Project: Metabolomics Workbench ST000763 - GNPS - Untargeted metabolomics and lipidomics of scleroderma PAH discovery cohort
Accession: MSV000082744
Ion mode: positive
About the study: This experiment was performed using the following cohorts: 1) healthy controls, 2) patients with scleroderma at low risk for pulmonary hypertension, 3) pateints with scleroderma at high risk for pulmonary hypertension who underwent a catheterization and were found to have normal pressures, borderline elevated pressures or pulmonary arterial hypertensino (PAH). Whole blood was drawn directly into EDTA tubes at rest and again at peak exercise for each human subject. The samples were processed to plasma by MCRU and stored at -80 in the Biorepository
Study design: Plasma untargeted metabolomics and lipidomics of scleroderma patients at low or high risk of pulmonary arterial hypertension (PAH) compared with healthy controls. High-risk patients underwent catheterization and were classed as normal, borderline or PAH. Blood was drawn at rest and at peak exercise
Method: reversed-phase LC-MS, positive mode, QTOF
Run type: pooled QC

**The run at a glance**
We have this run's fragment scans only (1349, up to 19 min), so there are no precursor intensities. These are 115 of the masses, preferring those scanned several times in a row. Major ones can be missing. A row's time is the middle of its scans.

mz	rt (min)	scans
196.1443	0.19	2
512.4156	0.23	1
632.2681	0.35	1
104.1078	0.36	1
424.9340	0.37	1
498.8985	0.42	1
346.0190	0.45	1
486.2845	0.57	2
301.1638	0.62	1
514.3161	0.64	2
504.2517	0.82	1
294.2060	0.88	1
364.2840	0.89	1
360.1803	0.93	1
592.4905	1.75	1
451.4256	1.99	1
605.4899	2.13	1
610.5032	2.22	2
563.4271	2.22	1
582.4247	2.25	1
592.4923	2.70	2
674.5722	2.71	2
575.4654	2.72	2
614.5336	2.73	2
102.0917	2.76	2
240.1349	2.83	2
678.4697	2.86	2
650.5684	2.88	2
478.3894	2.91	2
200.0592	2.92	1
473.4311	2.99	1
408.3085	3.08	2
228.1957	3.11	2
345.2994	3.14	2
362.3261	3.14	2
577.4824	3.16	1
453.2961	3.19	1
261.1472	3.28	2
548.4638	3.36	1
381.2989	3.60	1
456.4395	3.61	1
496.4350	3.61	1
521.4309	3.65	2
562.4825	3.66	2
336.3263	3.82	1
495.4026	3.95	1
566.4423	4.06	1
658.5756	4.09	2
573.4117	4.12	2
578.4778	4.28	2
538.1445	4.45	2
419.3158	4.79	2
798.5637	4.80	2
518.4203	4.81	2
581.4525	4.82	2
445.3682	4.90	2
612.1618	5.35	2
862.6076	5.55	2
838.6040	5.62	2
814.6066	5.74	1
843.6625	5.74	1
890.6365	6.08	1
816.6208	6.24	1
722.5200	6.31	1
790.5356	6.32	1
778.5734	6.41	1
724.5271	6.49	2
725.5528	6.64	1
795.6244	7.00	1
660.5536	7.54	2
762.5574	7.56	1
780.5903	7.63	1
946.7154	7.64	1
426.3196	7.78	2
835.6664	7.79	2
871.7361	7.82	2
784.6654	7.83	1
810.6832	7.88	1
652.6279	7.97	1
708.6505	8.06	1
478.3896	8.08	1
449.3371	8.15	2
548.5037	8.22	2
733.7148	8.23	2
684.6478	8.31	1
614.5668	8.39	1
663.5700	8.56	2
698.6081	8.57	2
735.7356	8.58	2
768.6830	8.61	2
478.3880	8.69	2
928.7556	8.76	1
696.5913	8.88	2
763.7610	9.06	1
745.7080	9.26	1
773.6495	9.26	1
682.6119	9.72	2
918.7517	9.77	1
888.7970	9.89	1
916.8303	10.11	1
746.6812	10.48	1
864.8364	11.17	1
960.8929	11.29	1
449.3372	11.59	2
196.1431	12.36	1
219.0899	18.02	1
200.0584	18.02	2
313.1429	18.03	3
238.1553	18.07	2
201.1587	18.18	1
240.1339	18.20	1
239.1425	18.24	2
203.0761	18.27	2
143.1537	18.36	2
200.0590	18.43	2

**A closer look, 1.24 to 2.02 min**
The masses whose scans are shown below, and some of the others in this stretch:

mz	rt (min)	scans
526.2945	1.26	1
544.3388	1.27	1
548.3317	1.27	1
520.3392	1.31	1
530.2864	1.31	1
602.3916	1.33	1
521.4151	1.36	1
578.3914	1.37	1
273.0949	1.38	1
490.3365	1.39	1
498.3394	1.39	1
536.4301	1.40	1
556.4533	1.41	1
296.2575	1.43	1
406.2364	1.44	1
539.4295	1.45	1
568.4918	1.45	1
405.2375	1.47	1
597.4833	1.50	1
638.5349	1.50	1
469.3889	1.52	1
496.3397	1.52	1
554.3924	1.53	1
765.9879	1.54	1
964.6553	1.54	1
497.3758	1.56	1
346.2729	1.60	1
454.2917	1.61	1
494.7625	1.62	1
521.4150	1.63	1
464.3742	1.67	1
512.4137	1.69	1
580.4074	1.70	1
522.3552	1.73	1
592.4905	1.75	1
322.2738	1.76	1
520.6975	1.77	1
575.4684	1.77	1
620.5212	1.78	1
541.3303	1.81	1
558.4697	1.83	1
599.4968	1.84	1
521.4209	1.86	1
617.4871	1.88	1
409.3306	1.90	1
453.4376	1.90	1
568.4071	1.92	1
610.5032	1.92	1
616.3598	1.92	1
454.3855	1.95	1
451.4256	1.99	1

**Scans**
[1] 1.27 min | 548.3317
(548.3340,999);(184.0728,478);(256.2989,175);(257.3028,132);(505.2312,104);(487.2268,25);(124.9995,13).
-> Tentative composition C27H51NO8P+. This scan alone may not settle the call. Estimated probability 0.75.
Peak assignments:
  184.0728 C5H15NO4P+
  256.2989 C17H38N+
  548.3340 precursor

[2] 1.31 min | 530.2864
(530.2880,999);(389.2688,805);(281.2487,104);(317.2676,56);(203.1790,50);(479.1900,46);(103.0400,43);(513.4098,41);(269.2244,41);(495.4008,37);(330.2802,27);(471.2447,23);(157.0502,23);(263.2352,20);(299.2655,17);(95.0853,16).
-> Tentative composition C26H45NO8P+. Estimated probability 0.67.
Peak assignments:
  103.0400 C4H7O3+
  203.1790 C15H23+
  281.2487 C18H33O2+
  317.2676 C18H37O4+
  389.2688 C24H37O4+
  530.2880 precursor

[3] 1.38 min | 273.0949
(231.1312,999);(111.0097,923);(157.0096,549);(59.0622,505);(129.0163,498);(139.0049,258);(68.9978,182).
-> Tentative composition C12H17O7+. This scan alone may not settle the call.

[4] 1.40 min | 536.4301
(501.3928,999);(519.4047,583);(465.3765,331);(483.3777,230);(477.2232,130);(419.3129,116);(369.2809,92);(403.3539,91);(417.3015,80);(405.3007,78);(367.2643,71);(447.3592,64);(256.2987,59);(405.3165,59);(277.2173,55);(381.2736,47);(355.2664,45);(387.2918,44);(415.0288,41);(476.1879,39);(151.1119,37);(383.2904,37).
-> Tentative composition C32H58NO5+. This scan alone may not settle the call. Estimated probability 0.78.
Peak assignments:
  277.2173 C18H29O2+
  405.3007 C25H41O4+
  405.3165 C29H41O+
  501.3928 C32H53O4+ (loss of H2O + NH3)
  519.4047 C32H55O5+ (loss of NH3)

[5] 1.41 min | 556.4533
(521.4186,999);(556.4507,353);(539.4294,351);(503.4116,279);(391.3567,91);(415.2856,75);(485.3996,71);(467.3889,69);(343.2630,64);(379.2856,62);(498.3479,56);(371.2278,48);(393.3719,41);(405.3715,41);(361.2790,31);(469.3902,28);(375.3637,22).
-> Tentative composition C32H62NO6+. Estimated probability 0.59.
Structure candidates for C32H58O6 [M+NH4]+, most likely first:
  13,20-dioxodotriacontanedioic acid, O=C(O)CCCCCCCCCCCC(=O)CCCCCCC(=O)CCCCCCCCCCCC(=O)O 0.34
  not listed 0.66
Peak assignments:
  391.3567 C26H47O2+
  393.3719 C26H49O2+
  405.3715 C27H49O2+
  467.3889 C32H51O2+
  485.3996 C32H53O3+
  503.4116 C32H55O4+ (loss of 2 H2O + NH3)
  521.4186 C32H57O5+ (loss of H2O + NH3)
  539.4294 C32H59O6+ (loss of NH3)

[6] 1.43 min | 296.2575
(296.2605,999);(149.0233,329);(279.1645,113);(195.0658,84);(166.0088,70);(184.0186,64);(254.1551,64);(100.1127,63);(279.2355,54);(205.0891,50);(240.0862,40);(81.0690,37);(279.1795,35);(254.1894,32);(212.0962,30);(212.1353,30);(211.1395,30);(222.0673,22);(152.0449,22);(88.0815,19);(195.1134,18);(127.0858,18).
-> Tentative composition C18H34NO2+.

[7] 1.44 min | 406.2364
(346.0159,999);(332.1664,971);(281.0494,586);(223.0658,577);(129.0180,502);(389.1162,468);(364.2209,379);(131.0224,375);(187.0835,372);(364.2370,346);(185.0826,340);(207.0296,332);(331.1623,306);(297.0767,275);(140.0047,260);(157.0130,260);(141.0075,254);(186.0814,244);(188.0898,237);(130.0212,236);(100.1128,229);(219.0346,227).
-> Low-mass fragments fit 100.1128 C6H14N+. No confident formula. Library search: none.

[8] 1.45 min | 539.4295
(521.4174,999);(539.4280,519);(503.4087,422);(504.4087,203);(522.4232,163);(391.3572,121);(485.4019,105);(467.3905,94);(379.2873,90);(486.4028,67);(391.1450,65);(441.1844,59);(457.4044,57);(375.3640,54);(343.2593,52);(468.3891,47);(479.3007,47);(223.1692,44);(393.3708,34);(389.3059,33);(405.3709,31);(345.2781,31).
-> Tentative composition C32H59O6+. This scan alone may not settle the call.

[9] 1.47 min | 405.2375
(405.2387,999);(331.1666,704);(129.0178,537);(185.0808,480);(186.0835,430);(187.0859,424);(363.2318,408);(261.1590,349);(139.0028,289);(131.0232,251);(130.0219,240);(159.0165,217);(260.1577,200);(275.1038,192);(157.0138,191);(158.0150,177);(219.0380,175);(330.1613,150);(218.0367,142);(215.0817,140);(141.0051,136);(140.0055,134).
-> Low-mass fragments fit 157.0138 C6H5O5+. No confident formula. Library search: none.

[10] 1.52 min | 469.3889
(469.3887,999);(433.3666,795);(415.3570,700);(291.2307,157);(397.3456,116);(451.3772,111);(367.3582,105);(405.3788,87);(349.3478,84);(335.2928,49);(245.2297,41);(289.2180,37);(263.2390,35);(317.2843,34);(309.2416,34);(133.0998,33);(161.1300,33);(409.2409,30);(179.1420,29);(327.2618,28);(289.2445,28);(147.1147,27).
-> Ion C28H53O5+, likely [M+H]+ of C28H52O5; structure open. Estimated probability 0.85.
Peak assignments:
  309.2416 C19H33O3+
  349.3478 C24H45O+
  367.3582 C24H47O2+
  397.3456 C28H45O+
  415.3570 C28H47O2+ (loss of 3 H2O)
  433.3666 C28H49O3+ (loss of 2 H2O)
  451.3772 C28H51O4+ (loss of H2O)
  469.3887 precursor

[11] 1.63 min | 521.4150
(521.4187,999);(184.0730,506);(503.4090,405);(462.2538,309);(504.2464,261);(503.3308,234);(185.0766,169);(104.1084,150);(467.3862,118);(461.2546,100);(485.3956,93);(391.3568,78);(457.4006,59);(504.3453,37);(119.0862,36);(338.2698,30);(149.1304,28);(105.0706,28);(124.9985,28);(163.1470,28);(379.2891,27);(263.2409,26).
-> Precursor loses 2 H2O to 485.3956, 3 H2O to 467.3862, CH2O2 + H2O to 457.4006. Low-mass fragments fit 119.0862 C9H11+, 105.0706 C8H9+. No confident formula. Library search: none.

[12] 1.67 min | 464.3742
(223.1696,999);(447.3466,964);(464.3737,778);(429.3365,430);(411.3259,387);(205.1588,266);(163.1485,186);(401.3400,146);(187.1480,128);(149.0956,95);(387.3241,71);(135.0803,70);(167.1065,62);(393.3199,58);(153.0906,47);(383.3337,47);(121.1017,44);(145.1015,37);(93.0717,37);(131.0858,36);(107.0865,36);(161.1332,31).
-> Tentative composition C28H50NO4+. Estimated probability 0.81.
Peak assignments:
  121.1017 C9H13+
  135.0803 C9H11O+
  149.0956 C10H13O+
  153.0906 C9H13O2+
  163.1485 C12H19+
  167.1065 C10H15O2+
  187.1480 C14H19+
  205.1588 C14H21O+
  223.1696 C14H23O2+
  383.3337 C27H43O+
  401.3400 C27H45O2+ (loss of CH5NO2)
  411.3259 C28H43O2+ (loss of 2 H2O + NH3)
  429.3365 C28H45O3+ (loss of H2O + NH3)
  447.3466 C28H47O4+ (loss of NH3)
  464.3737 precursor

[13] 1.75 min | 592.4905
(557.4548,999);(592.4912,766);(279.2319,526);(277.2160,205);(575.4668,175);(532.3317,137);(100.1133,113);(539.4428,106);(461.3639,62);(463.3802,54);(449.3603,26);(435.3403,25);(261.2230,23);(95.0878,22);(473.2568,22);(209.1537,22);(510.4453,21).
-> Tentative composition C36H66NO5+. This scan alone may not settle the call. Estimated probability 0.65.
Peak assignments:
  277.2160 C18H29O2+
  279.2319 C18H31O2+
  461.3639 C29H49O4+
  463.3802 C29H51O4+
  557.4548 C36H61O4+ (loss of H2O + NH3)
  575.4668 C36H63O5+ (loss of NH3)
  592.4912 precursor

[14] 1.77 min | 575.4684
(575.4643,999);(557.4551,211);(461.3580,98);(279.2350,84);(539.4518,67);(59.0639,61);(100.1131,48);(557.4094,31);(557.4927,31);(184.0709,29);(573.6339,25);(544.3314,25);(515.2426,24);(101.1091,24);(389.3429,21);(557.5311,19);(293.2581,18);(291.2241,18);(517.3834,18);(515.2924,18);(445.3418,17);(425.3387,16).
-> Tentative composition C36H63O5+. This scan alone may not settle the call.

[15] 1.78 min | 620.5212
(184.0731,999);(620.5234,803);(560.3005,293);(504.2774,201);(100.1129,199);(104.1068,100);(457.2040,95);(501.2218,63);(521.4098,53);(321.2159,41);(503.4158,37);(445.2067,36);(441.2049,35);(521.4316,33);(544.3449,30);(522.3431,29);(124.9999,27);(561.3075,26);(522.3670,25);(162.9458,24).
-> Low-mass fragments fit 104.1068 C5H14NO+, 100.1129 C6H14N+. No confident formula. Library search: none.

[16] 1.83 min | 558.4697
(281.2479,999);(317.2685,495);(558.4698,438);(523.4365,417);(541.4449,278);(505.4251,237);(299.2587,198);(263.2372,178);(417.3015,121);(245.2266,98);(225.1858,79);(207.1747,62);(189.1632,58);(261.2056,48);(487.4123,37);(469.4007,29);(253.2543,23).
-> Tentative composition C32H64NO6+. Estimated probability 0.89.
Peak assignments:
  189.1632 C14H21+
  207.1747 C14H23O+
  225.1858 C14H25O2+
  245.2266 C18H29+
  261.2056 C14H29O4+
  263.2372 C18H31O+
  281.2479 C18H33O2+
  299.2587 C18H35O3+
  317.2685 C18H37O4+
  505.4251 C32H57O4+ (loss of 2 H2O + NH3)
  523.4365 C32H59O5+ (loss of H2O + NH3)
  541.4449 C32H61O6+ (loss of NH3)
  558.4698 precursor

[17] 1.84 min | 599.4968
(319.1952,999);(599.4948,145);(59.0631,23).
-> Tentative composition C34H67N2O6+. This ion alone may not settle the call.

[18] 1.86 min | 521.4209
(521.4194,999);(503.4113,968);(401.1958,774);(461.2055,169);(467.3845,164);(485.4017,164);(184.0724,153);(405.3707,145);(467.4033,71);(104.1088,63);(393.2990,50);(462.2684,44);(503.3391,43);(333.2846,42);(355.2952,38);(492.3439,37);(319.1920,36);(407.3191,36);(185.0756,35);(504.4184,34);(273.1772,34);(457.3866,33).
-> Tentative composition C32H57O5+. Estimated probability 0.60.
Structure candidates for C32H56O5 [M+H]+, most likely first:
  CCCCCCCCOC(=O)CCC(C)C1CCC2C3C(O)CC4CC(O)CCC4(C)C3CC(O)C12C 0.38
  CC(C)CCCCCOC(=O)CCC(C)C1CCC2C3C(O)CC4CC(O)CCC4(C)C3CC(O)C12C 0.04
  not listed 0.58
Peak assignments:
  393.2990 C24H41O4+
  485.4017 C32H53O3+ (loss of 2 H2O)
  503.4113 C32H55O4+ (loss of H2O)
  521.4194 precursor

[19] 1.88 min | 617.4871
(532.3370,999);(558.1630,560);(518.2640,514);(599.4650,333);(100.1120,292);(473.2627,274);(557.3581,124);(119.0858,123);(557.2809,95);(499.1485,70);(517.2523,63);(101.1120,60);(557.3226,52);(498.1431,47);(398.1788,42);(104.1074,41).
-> Low-mass fragments fit 119.0858 C9H11+, 100.1120 C6H14N+. No confident formula. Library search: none.

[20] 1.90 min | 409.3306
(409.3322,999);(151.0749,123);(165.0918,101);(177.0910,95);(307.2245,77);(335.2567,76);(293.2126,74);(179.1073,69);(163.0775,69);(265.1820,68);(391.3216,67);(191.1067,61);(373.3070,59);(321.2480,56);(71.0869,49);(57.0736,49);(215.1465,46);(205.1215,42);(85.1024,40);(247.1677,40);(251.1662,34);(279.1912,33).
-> Tentative composition C25H45O4+. This scan alone may not settle the call.

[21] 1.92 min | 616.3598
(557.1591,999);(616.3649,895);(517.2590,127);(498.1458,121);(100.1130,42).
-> Tentative composition C29H56NNaO9P+. This ion alone may not settle the call.

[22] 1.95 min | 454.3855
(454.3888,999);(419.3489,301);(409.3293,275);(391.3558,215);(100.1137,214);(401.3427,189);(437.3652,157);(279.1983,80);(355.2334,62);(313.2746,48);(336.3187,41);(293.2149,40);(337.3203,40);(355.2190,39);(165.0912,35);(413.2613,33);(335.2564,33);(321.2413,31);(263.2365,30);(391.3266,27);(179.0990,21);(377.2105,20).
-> Precursor loses H2O + NH3 to 419.3489, C2H7N to 409.3293. No confident formula. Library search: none.

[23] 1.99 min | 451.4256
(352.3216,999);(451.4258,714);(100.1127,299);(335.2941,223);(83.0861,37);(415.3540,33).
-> Ranked ion formulas (unconfirmed): C28H55N2O2+, score 0.84. Assuming C28H55N2O2+: peaks explained: 352.3216 C22H42NO2+, 335.2941 C22H39O2+, 100.1127 C6H14N+. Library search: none.

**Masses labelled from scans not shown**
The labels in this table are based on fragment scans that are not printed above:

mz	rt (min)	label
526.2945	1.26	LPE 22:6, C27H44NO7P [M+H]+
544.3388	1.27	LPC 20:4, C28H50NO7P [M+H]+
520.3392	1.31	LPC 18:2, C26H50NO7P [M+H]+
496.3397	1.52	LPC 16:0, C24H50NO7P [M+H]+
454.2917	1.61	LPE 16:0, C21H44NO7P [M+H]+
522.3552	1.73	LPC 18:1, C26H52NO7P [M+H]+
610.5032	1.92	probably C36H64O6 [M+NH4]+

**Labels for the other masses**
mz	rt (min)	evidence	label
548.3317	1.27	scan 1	tentatively C27H51NO8P+
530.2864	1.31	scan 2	tentatively C26H45NO8P+
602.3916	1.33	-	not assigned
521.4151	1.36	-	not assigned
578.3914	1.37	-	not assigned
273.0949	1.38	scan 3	tentatively C12H17O7+
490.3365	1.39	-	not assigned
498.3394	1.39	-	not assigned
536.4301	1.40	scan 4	tentatively C32H58NO5+
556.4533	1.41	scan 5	tentatively C32H62NO6+
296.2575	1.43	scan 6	tentatively C18H34NO2+
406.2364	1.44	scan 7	not assigned
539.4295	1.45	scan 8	tentatively C32H59O6+
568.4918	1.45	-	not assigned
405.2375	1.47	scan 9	not assigned
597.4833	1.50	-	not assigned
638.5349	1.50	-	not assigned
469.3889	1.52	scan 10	probably C28H52O5 [M+H]+
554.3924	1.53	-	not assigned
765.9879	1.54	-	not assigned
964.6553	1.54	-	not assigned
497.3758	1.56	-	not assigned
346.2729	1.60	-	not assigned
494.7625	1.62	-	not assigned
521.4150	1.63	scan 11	not assigned
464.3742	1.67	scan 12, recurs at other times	tentatively C28H50NO4+ (perhaps background, or a peak's tail)
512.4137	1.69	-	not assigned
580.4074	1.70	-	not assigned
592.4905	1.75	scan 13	tentatively C36H66NO5+
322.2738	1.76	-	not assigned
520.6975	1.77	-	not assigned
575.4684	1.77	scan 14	tentatively C36H63O5+
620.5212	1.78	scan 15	not assigned
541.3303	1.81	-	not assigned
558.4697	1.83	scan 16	tentatively C32H64NO6+
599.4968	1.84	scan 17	tentatively C34H67N2O6+
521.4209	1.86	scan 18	tentatively C32H57O5+
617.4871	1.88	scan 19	not assigned
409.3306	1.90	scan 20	tentatively C25H45O4+
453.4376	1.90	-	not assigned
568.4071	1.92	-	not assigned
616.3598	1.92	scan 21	tentatively C29H56NNaO9P+
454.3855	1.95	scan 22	not assigned
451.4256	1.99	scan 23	not assigned